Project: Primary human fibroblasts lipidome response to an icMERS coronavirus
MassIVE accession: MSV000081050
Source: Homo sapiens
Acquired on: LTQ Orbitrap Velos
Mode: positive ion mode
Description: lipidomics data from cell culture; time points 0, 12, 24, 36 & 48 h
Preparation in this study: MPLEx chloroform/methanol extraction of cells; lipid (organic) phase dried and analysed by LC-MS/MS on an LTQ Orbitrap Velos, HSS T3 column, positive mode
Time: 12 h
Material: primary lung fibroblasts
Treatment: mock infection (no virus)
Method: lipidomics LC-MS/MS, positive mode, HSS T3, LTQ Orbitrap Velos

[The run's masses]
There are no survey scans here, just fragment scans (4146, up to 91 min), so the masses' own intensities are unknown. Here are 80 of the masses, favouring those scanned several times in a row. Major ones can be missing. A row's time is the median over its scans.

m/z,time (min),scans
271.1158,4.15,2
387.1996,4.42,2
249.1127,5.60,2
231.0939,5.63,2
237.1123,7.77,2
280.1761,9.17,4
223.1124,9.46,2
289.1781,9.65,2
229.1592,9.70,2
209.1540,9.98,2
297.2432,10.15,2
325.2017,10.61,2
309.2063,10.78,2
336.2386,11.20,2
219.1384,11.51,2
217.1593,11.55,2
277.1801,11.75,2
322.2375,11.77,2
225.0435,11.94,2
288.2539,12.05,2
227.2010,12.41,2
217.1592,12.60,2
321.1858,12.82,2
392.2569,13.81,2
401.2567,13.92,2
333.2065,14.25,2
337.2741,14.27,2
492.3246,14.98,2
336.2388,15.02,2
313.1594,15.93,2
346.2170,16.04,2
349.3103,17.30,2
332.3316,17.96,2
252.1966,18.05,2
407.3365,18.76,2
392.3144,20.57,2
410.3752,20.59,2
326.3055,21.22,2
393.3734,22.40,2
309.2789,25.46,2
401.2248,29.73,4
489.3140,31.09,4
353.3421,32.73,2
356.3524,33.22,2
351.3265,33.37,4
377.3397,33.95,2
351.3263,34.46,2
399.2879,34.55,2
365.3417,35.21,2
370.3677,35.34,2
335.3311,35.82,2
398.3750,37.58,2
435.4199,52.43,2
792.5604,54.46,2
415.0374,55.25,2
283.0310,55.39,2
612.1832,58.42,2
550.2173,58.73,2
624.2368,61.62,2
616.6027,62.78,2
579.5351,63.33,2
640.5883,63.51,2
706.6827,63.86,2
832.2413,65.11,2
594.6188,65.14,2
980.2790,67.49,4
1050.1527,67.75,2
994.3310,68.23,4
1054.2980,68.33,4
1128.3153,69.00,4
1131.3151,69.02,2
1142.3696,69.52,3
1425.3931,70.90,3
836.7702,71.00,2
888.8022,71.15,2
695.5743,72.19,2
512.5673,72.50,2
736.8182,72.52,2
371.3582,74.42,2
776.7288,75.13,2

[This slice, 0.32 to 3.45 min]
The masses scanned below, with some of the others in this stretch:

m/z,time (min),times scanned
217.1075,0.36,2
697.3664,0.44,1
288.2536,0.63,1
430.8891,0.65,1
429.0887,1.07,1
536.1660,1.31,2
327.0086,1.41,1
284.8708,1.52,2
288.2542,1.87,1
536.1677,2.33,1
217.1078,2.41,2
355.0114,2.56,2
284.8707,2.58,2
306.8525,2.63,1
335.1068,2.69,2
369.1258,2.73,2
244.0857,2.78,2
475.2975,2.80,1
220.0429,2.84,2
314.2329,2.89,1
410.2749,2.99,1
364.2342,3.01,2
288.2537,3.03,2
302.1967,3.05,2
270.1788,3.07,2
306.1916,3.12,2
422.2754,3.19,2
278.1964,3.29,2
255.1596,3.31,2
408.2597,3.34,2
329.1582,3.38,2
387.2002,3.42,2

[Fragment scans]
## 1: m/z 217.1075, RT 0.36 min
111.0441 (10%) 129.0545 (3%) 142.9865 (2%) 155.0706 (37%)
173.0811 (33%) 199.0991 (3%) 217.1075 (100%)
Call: Ion formula probably C10H17O5+. This spectrum alone may not be enough to confirm it.
Candidates, with the chance of each:
  0.10 bis(2-hydroxyethyl) hexanedioate, O=C(CCCCC(=O)OCCO)OCCO as [M+H-H2O]+
  0.10 Lactone G (AA-DEG), O=C1CCCCC(=O)OCCOCCO1 as [M+H]+
  0.07 6-[2-(2-hydroxyethoxy)ethoxy]-6-oxohexanoic acid, O=C(O)CCCCC(=O)OCCOCCO as [M+H-H2O]+
  0.73 not listed

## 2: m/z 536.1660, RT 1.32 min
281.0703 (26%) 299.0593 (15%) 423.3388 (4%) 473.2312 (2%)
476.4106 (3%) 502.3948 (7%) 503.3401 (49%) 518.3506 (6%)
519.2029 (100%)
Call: Reads as siloxane background ion. A better scan would help confirm this.

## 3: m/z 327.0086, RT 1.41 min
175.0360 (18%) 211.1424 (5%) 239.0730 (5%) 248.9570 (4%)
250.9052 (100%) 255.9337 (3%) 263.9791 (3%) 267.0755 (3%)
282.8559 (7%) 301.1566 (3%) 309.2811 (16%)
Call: Ion formula probably C9H19Cl3O4P+. A better scan would help confirm this. Much of the strong signal is not assigned to this ion.

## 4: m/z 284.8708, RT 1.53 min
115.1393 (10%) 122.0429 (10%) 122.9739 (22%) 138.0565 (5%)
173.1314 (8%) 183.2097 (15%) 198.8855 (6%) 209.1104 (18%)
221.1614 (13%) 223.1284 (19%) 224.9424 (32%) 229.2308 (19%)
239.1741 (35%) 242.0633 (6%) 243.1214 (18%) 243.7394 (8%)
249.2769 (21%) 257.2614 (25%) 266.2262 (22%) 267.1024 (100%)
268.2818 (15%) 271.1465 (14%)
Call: Reads as inorganic or metal-containing ion. A better scan would help confirm this.

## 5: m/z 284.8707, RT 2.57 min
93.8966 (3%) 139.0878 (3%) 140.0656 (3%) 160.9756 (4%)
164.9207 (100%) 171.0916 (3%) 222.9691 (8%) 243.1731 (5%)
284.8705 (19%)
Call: Reads as inorganic or metal-containing ion.

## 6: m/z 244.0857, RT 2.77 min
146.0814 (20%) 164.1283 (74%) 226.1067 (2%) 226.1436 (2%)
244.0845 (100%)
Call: Precursor loses SO3 to 164.1283. Small ions: 164.1283 C7H18NO3+. Tentative formulas, best first: C7H18NO6S+, score 0.30. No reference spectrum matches.

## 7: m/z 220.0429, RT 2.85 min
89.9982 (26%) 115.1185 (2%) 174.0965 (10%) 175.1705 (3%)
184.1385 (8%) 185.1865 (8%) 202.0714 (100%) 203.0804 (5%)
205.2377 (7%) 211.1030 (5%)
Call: Ion formula probably C11H10NO2S+. A better scan would help confirm this. Much of the strong signal is not assigned to this ion.

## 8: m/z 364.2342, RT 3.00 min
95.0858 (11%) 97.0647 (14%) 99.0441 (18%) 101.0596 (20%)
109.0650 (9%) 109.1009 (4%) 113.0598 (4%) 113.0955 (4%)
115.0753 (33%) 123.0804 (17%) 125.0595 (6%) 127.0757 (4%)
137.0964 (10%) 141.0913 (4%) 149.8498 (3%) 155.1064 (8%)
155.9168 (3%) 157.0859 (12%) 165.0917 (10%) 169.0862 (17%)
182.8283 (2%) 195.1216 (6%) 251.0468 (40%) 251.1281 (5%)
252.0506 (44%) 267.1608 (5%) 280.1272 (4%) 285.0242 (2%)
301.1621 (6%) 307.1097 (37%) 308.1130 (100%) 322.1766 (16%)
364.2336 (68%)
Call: Ion formula probably C17H34NO7+.

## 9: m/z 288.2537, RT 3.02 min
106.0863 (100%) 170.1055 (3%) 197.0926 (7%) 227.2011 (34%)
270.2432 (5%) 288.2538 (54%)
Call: [M+H]+ of C16H33NO3; probably Lauryl diethanolamide, CCCCCCCCCCCC(=O)N(CCO)CCO or a near isomer. Class: Fatty Acyls.
Candidates for C16H33NO3 [M+H]+, with the chance of each:
  0.43 Lauryl diethanolamide, CCCCCCCCCCCC(=O)N(CCO)CCO
  0.57 not listed

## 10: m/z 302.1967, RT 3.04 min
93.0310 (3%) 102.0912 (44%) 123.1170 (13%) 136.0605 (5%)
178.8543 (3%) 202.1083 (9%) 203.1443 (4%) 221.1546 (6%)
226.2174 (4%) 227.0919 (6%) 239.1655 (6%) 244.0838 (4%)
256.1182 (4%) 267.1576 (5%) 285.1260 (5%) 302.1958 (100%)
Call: Ion formula probably C15H28NO5+. A better scan would help confirm this.

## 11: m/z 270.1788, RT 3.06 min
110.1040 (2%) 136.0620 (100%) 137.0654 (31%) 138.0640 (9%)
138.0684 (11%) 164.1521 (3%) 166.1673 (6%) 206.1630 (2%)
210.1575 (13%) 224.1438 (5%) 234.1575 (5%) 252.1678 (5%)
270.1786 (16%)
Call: Precursor loses C2H4O2 to 210.1575. Formula: undetermined. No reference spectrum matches.

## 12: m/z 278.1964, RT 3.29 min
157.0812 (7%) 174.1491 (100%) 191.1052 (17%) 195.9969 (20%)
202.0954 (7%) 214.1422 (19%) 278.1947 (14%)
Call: Small ions: 174.1491 C9H20NO2+. Tentative formulas, best first: C13H28NO5+, score 0.11. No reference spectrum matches.

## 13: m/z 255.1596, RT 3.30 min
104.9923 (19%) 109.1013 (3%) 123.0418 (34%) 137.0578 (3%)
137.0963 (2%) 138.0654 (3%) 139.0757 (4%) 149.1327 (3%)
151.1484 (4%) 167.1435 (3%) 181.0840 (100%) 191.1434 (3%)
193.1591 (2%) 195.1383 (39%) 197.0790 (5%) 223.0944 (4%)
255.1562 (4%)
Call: Precursor loses C2H4O2 to 195.1383. The ion is C14H23O4+. A better scan would help confirm this. Much of the strong signal is not assigned to this ion.

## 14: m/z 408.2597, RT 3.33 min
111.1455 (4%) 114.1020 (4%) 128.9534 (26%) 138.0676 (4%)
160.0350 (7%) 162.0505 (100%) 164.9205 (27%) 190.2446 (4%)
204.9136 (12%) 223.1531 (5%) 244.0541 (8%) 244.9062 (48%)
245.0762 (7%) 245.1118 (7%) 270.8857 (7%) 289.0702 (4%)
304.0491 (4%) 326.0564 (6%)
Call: Ion formula probably C19H38NO8+. A better scan would help confirm this. Much of the strong signal is not assigned to this ion.

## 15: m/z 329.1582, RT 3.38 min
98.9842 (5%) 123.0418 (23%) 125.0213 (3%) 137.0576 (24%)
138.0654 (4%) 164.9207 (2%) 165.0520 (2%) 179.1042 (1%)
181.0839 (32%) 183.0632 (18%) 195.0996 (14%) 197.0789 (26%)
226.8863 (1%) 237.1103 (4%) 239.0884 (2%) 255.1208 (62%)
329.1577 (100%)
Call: Ion formula probably C14H26NaO7+. A better scan would help confirm this.

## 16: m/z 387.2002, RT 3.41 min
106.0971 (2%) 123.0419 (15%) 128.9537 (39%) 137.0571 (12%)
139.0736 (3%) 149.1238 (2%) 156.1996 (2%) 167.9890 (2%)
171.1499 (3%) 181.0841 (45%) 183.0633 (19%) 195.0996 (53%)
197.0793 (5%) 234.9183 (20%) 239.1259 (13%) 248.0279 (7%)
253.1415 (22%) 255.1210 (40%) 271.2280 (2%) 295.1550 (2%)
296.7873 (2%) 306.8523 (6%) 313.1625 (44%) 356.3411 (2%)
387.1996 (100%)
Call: Likely formula C17H32O8 ([M+Na]+, ion C17H32NaO8+). A better scan would help confirm this.

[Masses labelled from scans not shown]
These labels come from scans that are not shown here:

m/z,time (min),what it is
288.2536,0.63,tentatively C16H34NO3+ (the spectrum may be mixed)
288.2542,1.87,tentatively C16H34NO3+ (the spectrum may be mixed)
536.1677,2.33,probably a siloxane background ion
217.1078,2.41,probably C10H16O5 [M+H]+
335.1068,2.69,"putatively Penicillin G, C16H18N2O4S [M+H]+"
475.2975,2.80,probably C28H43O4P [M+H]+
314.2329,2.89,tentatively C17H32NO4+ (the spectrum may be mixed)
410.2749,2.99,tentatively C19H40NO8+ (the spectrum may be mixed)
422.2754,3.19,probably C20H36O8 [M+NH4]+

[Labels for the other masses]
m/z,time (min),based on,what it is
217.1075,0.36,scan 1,tentatively C10H17O5+
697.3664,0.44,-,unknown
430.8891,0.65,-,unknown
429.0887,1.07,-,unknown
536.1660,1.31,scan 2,probably a siloxane background ion
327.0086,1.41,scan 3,tentatively C9H19Cl3O4P+ (the spectrum may be mixed)
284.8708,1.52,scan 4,probably an inorganic or metal-containing ion
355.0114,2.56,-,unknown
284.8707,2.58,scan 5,probably an inorganic or metal-containing ion
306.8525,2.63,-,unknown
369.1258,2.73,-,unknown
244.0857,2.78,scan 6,unknown
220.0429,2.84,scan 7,tentatively C11H10NO2S+ (the spectrum may be mixed)
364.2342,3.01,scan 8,tentatively C17H34NO7+
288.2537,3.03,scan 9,"likely Lauryl diethanolamide or an isomer, C16H33NO3 [M+H]+, usually a lab contaminant"
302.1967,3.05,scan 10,tentatively C15H28NO5+
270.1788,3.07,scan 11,unknown
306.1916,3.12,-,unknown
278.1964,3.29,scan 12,unknown
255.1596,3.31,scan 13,probably C14H23O4+ (the spectrum may be mixed)
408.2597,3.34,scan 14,tentatively C19H38NO8+ (the spectrum may be mixed)
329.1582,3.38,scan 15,tentatively C14H26NaO7+
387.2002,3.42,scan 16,probably C17H32O8 [M+Na]+